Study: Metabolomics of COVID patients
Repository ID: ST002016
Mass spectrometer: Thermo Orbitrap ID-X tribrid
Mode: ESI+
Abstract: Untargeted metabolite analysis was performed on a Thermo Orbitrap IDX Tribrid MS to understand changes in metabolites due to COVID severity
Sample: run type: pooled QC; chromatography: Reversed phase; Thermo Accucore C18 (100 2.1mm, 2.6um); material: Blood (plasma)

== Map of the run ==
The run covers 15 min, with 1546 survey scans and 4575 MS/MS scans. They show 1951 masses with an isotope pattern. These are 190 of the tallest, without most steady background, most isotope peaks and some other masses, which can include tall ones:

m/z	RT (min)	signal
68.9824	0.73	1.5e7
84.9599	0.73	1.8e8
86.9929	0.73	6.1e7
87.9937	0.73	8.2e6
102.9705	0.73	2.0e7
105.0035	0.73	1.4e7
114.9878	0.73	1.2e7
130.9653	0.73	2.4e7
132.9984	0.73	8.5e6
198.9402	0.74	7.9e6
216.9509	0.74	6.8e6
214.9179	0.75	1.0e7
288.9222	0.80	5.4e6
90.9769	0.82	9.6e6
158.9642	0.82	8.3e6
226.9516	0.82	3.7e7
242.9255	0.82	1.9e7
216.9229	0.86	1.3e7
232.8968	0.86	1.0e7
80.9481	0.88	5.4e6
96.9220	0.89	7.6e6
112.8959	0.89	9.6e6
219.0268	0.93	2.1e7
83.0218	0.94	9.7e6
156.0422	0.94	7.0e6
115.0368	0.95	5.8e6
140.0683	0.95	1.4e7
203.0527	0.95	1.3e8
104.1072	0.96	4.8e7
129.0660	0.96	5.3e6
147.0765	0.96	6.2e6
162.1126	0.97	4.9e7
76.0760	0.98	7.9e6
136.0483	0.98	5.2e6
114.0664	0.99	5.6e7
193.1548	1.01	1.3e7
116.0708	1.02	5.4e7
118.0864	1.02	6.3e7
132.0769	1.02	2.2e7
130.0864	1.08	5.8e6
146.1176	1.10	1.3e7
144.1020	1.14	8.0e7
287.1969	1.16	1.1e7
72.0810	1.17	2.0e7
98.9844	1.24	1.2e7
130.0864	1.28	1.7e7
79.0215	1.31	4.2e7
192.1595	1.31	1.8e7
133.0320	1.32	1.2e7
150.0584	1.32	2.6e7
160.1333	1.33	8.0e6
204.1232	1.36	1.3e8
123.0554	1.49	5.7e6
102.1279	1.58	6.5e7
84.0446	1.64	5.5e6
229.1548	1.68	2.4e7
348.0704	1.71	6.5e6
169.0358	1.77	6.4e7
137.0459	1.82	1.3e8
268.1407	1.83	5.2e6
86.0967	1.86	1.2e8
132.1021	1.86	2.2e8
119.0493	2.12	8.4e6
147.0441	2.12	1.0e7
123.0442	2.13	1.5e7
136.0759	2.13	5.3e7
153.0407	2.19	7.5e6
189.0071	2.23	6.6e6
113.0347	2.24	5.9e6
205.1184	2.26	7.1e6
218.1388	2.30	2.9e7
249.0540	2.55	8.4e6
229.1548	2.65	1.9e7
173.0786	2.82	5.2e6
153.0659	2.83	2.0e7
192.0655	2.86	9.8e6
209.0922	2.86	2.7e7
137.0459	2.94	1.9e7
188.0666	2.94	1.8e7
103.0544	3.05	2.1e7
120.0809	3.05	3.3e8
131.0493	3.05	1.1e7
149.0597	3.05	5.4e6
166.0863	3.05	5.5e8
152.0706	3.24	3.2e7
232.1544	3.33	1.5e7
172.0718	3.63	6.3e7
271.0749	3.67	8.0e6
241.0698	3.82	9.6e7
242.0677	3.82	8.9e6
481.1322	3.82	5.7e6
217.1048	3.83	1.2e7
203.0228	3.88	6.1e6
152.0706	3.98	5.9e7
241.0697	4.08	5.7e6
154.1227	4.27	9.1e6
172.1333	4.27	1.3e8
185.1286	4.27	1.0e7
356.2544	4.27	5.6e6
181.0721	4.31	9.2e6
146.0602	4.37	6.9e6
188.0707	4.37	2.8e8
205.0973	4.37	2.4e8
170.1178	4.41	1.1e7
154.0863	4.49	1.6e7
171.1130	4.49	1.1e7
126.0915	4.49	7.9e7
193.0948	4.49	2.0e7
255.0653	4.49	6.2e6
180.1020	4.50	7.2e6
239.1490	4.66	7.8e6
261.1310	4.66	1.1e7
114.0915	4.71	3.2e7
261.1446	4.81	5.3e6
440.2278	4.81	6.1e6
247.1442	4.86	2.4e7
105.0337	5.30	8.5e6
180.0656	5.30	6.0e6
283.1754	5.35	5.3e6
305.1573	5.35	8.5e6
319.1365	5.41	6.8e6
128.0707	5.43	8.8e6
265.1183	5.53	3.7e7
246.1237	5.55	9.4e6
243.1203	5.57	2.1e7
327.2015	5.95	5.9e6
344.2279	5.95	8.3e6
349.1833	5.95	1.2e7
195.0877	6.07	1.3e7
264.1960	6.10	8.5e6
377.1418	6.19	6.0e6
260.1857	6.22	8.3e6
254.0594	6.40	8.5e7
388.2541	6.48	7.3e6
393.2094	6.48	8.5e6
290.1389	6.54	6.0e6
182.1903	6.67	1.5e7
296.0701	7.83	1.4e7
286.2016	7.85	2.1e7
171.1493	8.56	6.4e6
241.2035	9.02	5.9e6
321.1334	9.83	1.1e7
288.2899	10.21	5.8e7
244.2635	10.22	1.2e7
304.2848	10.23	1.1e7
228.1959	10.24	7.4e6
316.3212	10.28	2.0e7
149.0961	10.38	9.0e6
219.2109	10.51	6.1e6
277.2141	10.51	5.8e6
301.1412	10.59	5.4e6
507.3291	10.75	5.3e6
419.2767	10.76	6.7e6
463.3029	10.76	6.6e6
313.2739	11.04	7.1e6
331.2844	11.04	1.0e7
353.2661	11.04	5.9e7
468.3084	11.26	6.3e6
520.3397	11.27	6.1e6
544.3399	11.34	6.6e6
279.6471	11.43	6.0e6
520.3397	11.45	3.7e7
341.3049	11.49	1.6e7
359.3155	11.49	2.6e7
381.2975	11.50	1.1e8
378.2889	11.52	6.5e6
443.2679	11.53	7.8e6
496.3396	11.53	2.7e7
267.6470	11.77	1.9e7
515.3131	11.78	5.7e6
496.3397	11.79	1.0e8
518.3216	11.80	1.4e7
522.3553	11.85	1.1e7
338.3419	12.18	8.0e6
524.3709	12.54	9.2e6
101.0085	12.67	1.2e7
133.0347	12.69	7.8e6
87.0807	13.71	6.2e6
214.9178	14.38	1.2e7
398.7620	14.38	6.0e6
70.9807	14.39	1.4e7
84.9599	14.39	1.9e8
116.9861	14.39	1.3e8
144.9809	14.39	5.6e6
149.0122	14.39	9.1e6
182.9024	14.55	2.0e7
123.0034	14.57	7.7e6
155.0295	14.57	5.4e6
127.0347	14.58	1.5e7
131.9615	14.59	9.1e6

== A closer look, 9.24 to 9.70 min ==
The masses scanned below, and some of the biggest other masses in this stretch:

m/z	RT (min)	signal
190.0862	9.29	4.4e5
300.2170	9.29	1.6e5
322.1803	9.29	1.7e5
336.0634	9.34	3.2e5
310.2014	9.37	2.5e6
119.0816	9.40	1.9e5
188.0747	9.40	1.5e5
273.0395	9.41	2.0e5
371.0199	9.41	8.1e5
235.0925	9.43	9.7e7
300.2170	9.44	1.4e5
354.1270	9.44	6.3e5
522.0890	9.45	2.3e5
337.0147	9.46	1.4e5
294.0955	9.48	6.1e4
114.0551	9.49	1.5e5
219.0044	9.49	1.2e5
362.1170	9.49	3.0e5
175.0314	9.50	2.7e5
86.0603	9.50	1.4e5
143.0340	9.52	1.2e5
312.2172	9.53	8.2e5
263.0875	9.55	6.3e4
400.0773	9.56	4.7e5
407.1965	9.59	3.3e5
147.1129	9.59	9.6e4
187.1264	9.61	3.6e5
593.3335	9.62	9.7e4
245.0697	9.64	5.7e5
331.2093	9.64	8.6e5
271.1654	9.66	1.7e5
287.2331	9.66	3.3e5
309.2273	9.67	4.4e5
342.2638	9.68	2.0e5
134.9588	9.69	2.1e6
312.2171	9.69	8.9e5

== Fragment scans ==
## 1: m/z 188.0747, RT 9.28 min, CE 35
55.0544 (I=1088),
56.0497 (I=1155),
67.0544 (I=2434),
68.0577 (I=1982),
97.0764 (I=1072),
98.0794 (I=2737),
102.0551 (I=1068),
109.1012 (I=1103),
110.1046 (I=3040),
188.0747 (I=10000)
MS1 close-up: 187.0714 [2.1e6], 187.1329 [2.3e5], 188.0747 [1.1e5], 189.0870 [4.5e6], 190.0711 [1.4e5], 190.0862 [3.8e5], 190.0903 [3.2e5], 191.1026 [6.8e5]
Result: By mass alone: 109.1012 C8H13+, 102.0551 C4H8NO2+, 67.0544 C5H7+, 56.0497 C3H6N+, 55.0544 C4H7+.

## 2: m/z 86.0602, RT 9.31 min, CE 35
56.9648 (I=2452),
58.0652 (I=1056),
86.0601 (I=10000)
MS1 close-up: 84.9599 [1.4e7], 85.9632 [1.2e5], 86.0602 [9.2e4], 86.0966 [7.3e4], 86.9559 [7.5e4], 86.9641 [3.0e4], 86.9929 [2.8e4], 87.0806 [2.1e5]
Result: Ion formula C4H8NO+; adduct and structure open. Possibly formed in the source. The spectrum may be mixed.

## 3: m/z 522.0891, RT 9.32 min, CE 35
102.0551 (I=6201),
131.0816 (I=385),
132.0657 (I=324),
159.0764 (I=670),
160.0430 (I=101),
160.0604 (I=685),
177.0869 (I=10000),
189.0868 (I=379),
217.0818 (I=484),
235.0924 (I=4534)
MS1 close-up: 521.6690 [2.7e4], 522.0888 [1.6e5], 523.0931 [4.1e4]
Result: By mass alone: 160.0604 C6H10NO4+, 159.0764 C6H11N2O3+, 102.0551 C4H8NO2+. Ranked ion formulas (unconfirmed): C14H26N3O14P2+ 0.48.

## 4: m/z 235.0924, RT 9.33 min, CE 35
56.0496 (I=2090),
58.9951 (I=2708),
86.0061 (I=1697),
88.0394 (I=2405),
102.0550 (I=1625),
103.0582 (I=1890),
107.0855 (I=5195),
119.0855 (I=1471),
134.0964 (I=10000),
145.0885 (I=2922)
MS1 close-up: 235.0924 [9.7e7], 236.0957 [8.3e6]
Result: Ion formula C8H15N2O6+; adduct and structure open. A better scan would help confirm this. Some main peaks are unassigned, so the spectrum may be mixed.

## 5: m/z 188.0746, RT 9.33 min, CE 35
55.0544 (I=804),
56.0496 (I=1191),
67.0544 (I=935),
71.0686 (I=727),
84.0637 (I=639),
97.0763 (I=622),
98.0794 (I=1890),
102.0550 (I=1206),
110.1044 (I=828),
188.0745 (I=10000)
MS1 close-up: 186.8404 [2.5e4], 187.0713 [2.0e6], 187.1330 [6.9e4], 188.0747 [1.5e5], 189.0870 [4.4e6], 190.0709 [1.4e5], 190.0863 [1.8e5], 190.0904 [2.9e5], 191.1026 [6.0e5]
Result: By mass alone: 102.0550 C4H8NO2+, 67.0544 C5H7+, 56.0496 C3H6N+, 55.0544 C4H7+.

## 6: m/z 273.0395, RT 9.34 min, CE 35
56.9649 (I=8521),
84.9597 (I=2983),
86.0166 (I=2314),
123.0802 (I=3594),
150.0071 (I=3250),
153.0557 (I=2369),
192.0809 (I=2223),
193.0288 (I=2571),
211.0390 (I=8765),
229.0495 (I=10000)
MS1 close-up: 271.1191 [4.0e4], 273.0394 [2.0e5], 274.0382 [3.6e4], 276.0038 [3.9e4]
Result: Mass differences fit CO2 to 229.0495.

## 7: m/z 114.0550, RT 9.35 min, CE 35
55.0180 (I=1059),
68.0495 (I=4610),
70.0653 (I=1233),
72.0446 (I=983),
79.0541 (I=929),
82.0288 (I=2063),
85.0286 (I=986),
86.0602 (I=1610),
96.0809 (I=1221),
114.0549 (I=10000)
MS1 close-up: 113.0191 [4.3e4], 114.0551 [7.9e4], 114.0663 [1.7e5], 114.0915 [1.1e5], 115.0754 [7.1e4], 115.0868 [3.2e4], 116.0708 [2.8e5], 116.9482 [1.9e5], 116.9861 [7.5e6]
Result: C5H8NO2+; most likely C5H7NO2 as [M+H]+. No structure assigned. Confidence 0.71. The spectrum may be mixed.
Annotated peaks: m/z 114.0549 C5H8NO2+ precursor; m/z 86.0602 C4H8NO+ (loss of CO); m/z 85.0286 C4H5O2+ (loss of CH3N); m/z 82.0288 C4H4NO+ (loss of CH4O); m/z 72.0446 C3H6NO+ (loss of C2H2O); m/z 70.0653 C4H8N+ (loss of CO2); m/z 68.0495 C4H6N+ (loss of CH2O2); m/z 55.0180 C3H3O+ (loss of C2H5NO)

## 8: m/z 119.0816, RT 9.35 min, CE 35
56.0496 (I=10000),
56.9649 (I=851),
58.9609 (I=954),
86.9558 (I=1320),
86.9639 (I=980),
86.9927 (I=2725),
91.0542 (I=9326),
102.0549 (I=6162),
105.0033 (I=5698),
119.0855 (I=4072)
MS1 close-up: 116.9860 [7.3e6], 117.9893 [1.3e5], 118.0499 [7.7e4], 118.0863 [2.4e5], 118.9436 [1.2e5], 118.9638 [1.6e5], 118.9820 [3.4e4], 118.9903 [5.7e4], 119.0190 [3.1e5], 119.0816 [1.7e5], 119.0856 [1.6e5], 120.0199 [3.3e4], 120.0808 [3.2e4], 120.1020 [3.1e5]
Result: C4H11N2O2+; most likely C4H10N2O2 as [M+H]+. No structure assigned. The spectrum may be mixed.

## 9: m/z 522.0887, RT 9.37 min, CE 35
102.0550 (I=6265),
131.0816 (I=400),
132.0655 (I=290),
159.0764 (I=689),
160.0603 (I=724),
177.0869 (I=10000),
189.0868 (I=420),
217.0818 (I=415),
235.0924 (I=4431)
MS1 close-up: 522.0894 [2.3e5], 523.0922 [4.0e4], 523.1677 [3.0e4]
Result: Ranked ion formulas (unconfirmed): C14H26N3O14P2+ 0.63. If right, neutral C14H25N3O14P2, [M+H]+. If C14H26N3O14P2+: peaks explained: 235.0924 C8H15N2O6+, 217.0818 C8H13N2O5+, 189.0868 C7H13N2O4+, 177.0869 C6H13N2O4+, 160.0603 C6H10NO4+, 159.0764 C6H11N2O3+, 131.0816 C5H11N2O2+, 102.0550 C4H8NO2+.

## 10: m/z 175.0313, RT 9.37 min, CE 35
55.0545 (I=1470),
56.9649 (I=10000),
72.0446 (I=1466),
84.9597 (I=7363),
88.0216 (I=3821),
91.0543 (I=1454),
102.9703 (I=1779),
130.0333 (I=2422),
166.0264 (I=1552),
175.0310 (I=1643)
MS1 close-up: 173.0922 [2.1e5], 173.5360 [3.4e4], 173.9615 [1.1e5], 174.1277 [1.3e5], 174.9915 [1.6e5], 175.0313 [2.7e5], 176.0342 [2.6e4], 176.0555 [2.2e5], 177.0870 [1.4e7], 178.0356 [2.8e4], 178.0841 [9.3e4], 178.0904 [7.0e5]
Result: Unassigned.

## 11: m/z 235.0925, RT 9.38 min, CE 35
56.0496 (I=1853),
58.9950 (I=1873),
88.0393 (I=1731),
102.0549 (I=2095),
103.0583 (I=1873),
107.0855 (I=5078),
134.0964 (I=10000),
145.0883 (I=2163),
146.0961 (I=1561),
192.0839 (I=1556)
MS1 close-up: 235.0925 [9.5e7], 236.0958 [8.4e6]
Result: Ion formula C8H15N2O6+; adduct and structure open. A better scan would help confirm this. Some main peaks are unassigned, so the spectrum may be mixed.

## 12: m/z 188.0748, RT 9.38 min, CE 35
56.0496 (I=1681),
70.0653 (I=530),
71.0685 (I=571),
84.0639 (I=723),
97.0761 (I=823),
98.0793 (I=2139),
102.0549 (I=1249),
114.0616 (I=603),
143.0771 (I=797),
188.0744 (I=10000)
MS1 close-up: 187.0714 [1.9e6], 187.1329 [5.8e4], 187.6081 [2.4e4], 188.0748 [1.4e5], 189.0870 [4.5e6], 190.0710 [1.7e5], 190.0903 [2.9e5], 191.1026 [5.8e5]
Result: By mass alone: 102.0549 C4H8NO2+, 70.0653 C4H8N+, 56.0496 C3H6N+. Often a marker: 70.0653 (proline immonium); isomers are possible.

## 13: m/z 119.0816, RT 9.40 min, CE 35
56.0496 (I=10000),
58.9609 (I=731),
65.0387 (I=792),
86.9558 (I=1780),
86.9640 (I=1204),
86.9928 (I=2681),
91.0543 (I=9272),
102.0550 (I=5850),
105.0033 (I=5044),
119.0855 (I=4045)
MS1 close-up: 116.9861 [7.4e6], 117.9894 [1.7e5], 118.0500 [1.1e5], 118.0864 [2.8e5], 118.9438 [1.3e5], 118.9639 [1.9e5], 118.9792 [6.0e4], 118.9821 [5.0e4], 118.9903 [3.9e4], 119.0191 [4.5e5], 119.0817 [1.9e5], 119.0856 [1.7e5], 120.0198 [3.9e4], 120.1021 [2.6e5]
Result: C4H11N2O2+; most likely C4H10N2O2 as [M+H]+. No structure assigned. The spectrum may be mixed.

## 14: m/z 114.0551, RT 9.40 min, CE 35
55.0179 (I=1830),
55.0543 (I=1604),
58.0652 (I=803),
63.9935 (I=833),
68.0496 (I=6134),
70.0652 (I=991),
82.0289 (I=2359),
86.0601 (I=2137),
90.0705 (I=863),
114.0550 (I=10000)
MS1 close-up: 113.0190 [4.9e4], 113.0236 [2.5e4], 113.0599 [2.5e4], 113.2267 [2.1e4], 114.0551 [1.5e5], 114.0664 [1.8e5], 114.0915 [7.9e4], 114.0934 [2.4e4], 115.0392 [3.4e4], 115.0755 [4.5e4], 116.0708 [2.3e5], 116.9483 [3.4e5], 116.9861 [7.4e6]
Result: C5H8NO2+; most likely C5H7NO2 as [M+H]+. No structure assigned. Confidence 0.71. The spectrum may be mixed.
Annotated peaks: m/z 114.0550 C5H8NO2+ precursor; m/z 86.0601 C4H8NO+ (loss of CO); m/z 82.0289 C4H4NO+ (loss of CH4O); m/z 70.0652 C4H8N+ (loss of CO2); m/z 68.0496 C4H6N+ (loss of CH2O2); m/z 63.9935 C4O+•; m/z 58.0652 C3H8N+ (loss of C2O2); m/z 55.0543 C4H7+ (loss of CHNO2); m/z 55.0179 C3H3O+ (loss of C2H5NO)

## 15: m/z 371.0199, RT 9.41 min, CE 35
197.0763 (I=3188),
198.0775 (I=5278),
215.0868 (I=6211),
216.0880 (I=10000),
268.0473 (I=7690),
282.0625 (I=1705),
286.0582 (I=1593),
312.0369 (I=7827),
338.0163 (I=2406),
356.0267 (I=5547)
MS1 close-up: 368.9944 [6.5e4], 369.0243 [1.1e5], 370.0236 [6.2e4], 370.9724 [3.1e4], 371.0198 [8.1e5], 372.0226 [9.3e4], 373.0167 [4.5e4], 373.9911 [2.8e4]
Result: No confident match or formula.

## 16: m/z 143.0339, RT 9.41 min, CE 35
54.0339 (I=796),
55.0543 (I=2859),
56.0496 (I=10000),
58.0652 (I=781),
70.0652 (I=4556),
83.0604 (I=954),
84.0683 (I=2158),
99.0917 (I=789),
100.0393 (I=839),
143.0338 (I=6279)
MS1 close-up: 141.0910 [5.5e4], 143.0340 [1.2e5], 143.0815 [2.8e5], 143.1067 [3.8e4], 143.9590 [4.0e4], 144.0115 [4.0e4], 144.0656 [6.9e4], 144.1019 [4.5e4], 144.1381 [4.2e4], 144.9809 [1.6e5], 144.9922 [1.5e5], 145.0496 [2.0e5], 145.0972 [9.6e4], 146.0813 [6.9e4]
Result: By mass alone: 55.0543 C4H7+. The spectrum may be mixed.

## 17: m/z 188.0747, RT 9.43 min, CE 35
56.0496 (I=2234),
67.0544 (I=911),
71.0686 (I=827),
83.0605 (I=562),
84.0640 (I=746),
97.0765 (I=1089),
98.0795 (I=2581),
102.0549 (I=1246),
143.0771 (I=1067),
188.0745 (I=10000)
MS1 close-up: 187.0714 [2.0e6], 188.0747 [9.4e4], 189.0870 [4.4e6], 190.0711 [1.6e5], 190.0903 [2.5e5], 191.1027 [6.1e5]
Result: By mass alone: 102.0549 C4H8NO2+, 67.0544 C5H7+, 56.0496 C3H6N+.

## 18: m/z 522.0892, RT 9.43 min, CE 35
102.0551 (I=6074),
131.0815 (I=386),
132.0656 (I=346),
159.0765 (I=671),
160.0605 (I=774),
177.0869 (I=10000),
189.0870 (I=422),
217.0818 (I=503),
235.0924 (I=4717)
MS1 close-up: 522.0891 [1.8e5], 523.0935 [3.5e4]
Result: By mass alone: 160.0605 C6H10NO4+, 159.0765 C6H11N2O3+, 102.0551 C4H8NO2+. Ranked ion formulas (unconfirmed): C14H26N3O14P2+ 0.36.

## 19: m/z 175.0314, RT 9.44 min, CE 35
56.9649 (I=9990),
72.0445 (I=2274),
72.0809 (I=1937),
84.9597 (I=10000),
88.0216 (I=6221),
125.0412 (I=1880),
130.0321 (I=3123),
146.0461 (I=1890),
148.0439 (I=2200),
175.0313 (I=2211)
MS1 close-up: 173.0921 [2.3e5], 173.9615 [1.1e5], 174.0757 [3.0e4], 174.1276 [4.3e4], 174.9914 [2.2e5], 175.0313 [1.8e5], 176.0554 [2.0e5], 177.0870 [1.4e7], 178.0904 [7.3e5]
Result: Possibly a dimer of the ion at 88.0216. The spectrum may be mixed.

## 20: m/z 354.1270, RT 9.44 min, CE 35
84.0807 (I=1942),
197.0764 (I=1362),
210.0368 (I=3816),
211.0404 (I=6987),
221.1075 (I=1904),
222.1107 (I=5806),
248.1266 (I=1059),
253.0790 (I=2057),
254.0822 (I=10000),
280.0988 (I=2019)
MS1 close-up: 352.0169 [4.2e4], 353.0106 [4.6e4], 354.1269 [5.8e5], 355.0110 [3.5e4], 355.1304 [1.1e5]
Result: Ion formula C19H20N3O2S+; adduct and structure open. A better scan would help confirm this.

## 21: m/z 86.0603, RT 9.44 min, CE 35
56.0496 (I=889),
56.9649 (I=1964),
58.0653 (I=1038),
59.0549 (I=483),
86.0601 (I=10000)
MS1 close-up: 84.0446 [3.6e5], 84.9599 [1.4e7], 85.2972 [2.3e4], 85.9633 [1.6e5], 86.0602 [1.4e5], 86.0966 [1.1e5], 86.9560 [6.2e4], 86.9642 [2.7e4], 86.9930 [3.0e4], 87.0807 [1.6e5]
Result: Ion formula C4H8NO+; adduct and structure open. A better scan would help confirm this. The spectrum may be mixed.

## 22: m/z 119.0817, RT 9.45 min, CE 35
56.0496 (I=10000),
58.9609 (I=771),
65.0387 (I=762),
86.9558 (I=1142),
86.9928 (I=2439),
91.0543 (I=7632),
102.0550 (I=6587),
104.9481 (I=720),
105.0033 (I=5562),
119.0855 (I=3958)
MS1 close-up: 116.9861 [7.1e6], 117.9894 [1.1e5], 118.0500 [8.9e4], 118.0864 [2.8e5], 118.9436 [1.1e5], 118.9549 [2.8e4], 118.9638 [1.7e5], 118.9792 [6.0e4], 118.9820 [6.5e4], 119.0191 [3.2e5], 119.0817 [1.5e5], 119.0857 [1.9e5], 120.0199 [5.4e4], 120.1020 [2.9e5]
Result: C4H11N2O2+; most likely C4H10N2O2 as [M+H]+. No structure assigned. The spectrum may be mixed.

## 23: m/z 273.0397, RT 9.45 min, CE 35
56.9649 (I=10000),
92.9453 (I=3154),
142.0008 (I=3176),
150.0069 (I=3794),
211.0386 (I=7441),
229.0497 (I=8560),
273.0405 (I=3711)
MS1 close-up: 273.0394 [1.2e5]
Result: Ion formula C14H9O6+; adduct and structure open. Possibly formed in the source. Some main peaks are unassigned, so the spectrum may be mixed.

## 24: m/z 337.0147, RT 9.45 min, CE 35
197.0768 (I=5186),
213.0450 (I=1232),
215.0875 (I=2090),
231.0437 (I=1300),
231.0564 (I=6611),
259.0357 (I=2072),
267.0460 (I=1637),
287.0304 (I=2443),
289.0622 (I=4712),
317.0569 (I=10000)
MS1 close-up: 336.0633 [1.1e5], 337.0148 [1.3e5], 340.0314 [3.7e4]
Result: Unknown.

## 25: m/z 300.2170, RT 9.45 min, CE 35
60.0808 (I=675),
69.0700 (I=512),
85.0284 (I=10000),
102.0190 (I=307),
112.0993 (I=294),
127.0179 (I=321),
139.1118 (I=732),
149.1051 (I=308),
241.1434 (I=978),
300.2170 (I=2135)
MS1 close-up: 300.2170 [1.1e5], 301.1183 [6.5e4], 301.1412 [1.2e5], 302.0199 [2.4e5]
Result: acylcarnitine; CAR 9:1; C16H29NO4; [M+H]+. The chain is known only by its carbons and double bonds.
Annotated peaks: m/z 300.2170 C16H30NO4+ precursor; m/z 241.1434 C13H21O4+ (loss of C3H9N); m/z 139.1118 C9H15O+; m/z 85.0284 C4H5O2+; m/z 69.0700 C5H9+; m/z 60.0808 C3H10N+

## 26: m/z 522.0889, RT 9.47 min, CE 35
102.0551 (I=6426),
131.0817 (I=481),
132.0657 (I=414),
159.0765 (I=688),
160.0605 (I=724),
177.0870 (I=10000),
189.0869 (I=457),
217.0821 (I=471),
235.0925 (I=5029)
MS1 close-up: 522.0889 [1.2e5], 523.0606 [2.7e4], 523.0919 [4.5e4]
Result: By mass alone: 160.0605 C6H10NO4+, 159.0765 C6H11N2O3+, 102.0551 C4H8NO2+.

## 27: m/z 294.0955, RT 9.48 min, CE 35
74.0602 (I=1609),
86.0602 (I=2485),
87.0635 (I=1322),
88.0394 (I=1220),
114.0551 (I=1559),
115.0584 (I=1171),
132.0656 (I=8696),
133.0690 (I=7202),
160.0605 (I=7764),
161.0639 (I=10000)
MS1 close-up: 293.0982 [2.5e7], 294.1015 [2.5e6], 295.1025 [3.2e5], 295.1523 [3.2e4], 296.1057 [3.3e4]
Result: By mass alone: 160.0605 C6H10NO4+, 132.0656 C5H10NO3+, 114.0551 C5H8NO2+, 88.0394 C3H6NO2+, 86.0602 C4H8NO+, 74.0602 C3H8NO+. The spectrum may be mixed.

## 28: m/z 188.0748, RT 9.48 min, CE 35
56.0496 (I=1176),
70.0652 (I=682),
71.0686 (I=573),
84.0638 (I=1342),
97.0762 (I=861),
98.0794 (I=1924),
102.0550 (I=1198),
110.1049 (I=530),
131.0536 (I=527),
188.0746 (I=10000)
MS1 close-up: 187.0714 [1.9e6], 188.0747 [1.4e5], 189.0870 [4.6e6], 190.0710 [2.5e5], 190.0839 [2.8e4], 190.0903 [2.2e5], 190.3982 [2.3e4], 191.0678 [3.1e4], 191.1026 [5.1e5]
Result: By mass alone: 102.0550 C4H8NO2+, 70.0652 C4H8N+, 56.0496 C3H6N+. Often a marker: 70.0652 (proline immonium); isomers are possible.

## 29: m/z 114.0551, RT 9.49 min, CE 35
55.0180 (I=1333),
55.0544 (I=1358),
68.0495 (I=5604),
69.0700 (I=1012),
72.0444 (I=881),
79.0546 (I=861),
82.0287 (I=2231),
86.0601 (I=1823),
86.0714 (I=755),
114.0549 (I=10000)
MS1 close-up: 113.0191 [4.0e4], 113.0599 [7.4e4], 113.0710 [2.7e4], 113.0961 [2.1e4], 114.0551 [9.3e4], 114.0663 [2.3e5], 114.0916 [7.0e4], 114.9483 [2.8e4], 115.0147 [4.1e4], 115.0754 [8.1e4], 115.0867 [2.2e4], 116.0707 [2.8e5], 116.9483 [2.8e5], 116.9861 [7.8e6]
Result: C5H8NO2+; most likely C5H7NO2 as [M+H]+. No structure assigned. Confidence 0.72. The spectrum may be mixed.
Annotated peaks: m/z 114.0549 C5H8NO2+ precursor; m/z 86.0601 C4H8NO+ (loss of CO); m/z 82.0287 C4H4NO+ (loss of CH4O); m/z 72.0444 C3H6NO+ (loss of C2H2O); m/z 68.0495 C4H6N+ (loss of CH2O2); m/z 55.0544 C4H7+ (loss of CHNO2); m/z 55.0180 C3H3O+ (loss of C2H5NO)

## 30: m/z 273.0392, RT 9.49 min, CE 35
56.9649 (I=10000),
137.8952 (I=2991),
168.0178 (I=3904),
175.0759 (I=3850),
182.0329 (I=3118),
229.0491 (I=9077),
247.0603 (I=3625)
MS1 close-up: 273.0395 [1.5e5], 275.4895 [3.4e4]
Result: Ion formula C14H9O6+; adduct and structure open. Possibly formed in the source. Some main peaks are unassigned, so the spectrum may be mixed.

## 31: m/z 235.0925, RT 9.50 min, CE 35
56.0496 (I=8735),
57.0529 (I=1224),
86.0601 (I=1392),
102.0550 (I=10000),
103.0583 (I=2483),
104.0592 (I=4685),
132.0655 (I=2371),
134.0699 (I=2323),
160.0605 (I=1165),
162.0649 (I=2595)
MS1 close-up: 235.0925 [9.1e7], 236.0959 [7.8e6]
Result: [M+H]+ of C8H14N2O6; best candidate, uncertain: Ethylenediaminetriacetic acid, O=C(O)CNCCN(CC(=O)O)CC(=O)O. Confidence 0.61. Likely class: Carboxylic acids and derivatives.
Chance of each structure for C8H14N2O6 [M+H]+: Ethylenediaminetriacetic acid, O=C(O)CNCCN(CC(=O)O)CC(=O)O 0.61; none of these 0.39
Annotated peaks: m/z 160.0605 C6H10NO4+ (loss of C2H5NO2); m/z 132.0655 C5H10NO3+; m/z 102.0550 C4H8NO2+; m/z 86.0601 C4H8NO+; m/z 56.0496 C3H6N+

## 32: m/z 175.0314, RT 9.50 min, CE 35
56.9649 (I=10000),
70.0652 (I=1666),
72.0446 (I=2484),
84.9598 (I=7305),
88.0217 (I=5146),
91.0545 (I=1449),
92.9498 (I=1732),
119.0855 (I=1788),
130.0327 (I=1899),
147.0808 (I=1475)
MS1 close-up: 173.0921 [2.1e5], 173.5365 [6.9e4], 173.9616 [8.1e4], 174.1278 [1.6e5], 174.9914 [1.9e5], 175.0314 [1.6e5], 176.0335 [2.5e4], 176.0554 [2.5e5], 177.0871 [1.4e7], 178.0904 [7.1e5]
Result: Possibly a dimer of the ion at 88.0217. The spectrum may be mixed.

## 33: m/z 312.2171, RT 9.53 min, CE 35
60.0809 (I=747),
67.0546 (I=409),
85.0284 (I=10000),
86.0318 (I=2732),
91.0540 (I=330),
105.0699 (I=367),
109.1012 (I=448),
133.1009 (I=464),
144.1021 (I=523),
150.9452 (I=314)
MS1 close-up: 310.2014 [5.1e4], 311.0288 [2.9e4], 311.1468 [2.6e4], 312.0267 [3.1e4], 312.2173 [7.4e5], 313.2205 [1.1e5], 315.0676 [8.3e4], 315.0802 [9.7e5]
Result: Ion formula C17H30NO4+; adduct and structure open. Confidence 1.00. Likely class: Fatty Acyls.
Annotated peaks: m/z 144.1021 C7H14NO2+; m/z 133.1009 C10H13+; m/z 109.1012 C8H13+; m/z 85.0284 C4H5O2+; m/z 67.0546 C5H7+; m/z 60.0809 C3H10N+

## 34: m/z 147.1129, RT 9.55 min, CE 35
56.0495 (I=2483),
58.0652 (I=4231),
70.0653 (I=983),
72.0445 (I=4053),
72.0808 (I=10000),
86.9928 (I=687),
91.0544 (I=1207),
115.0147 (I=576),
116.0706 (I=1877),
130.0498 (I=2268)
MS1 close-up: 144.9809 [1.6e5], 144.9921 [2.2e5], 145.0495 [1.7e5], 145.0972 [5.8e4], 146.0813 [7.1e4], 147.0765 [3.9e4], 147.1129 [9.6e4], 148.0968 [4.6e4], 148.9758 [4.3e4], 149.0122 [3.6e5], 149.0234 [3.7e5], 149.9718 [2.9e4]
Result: Ion formula C6H15N2O2+; adduct and structure open. Confidence 1.00.
Annotated peaks: m/z 116.0706 C5H10NO2+ (loss of CH5N); m/z 72.0808 C4H10N+ (loss of C2H5NO2); m/z 72.0445 C3H6NO+ (loss of C3H9NO); m/z 70.0653 C4H8N+ (loss of C2H7NO2); m/z 58.0652 C3H8N+ (loss of C3H7NO2); m/z 56.0495 C3H6N+ (loss of C3H9NO2)

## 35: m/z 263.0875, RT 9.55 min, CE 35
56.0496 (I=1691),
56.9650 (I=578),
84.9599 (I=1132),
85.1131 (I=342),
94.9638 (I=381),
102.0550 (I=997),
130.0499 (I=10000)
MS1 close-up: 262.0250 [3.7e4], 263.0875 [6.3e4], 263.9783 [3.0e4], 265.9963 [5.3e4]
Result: C9H15N2O7+; most likely C9H14N2O7 as [M+H]+. No structure assigned. Confidence 0.95. Likely class: Carboxylic acids and derivatives.
Chance of each structure for C9H14N2O7 [M+H]+: O=CN(CCN(CC(=O)O)CC(=O)O)CC(=O)O (in silico) 0.21; none of these 0.79
Annotated peaks: m/z 130.0499 C5H8NO3+; m/z 102.0550 C4H8NO2+; m/z 56.0496 C3H6N+

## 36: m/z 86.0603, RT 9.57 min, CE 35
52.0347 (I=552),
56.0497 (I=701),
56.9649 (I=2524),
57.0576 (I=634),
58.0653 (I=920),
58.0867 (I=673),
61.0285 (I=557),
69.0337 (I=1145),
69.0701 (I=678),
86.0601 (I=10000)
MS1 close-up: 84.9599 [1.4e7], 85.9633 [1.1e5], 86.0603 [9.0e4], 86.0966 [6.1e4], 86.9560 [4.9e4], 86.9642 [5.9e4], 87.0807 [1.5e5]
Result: Ion formula C4H8NO+; adduct and structure open. Possibly formed in the source. The spectrum may be mixed.

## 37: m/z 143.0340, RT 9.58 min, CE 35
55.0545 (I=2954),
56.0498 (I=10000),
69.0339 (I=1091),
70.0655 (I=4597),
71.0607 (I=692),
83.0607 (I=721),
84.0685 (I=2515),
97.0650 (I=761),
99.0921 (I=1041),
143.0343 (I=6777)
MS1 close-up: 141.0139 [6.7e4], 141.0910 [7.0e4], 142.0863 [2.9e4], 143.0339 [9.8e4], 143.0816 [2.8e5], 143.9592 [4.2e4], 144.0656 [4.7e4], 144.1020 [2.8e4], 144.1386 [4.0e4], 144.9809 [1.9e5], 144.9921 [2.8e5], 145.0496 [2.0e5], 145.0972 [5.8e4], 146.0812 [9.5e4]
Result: By mass alone: 69.0339 C4H5O+, 55.0545 C4H7+. The spectrum may be mixed.

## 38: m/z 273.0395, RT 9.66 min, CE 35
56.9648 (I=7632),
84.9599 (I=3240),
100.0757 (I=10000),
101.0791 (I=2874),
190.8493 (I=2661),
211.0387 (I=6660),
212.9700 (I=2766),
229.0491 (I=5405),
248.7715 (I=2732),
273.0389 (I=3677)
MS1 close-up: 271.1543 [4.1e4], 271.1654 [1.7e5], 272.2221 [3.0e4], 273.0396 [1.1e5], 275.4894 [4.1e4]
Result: Mass differences fit CO2 to 229.0491.

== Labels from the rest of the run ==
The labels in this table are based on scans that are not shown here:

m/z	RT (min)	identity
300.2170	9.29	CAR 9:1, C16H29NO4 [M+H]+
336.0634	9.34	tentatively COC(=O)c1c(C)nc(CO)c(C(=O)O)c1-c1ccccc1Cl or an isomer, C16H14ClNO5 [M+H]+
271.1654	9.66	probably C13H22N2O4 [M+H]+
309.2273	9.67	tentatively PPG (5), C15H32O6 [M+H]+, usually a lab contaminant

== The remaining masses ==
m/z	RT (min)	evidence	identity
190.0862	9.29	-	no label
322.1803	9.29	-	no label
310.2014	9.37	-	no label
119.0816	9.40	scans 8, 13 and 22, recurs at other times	probably C4H10N2O2 [M+H]+ (the spectrum may be mixed) (perhaps background, or a peak's tail)
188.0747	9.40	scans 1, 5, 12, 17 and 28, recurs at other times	no label (perhaps background, or a peak's tail)
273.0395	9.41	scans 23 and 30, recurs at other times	probably C14H9O6+ (the spectrum may be mixed) (perhaps background, or a peak's tail)
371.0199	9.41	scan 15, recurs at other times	no label (perhaps background, or a peak's tail)
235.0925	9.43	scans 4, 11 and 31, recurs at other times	tentatively Ethylenediaminetriacetic acid, C8H14N2O6 [M+H]+ (perhaps background, or a peak's tail)
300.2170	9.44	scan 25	CAR 9:1, C16H29NO4 [M+H]+
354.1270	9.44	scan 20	probably C19H20N3O2S+
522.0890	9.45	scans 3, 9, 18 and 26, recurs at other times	no label (perhaps background, or a peak's tail)
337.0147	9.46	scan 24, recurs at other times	no label (perhaps background, or a peak's tail)
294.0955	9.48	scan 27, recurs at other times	no label (perhaps background, or a peak's tail)
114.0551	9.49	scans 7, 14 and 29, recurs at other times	probably C5H7NO2 [M+H]+ (the spectrum may be mixed) (perhaps background, or a peak's tail)
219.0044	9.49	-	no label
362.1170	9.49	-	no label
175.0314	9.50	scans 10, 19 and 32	no label
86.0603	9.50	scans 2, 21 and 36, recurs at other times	probably C4H8NO+ (the spectrum may be mixed) (perhaps background, or a peak's tail)
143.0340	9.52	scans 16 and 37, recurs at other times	no label (perhaps background, or a peak's tail)
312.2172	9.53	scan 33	C17H30NO4+
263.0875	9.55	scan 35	probably C9H14N2O7 [M+H]+
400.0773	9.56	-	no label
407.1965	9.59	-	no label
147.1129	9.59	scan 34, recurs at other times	C6H15N2O2+ (perhaps background, or a peak's tail)
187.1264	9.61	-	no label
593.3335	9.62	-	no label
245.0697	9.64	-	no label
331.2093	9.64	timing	probably [M+Na]+ of the molecule that gives 309.2273 (tentatively PPG (5)), usually a lab contaminant
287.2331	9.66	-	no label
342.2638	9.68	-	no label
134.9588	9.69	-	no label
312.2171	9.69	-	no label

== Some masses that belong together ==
- At 9.67 min, 2 masses probably come from one molecule, tentatively PPG (5) (C15H32O6), usually a lab contaminant: 309.2273 [M+H]+ and 331.2093 [M+Na]+.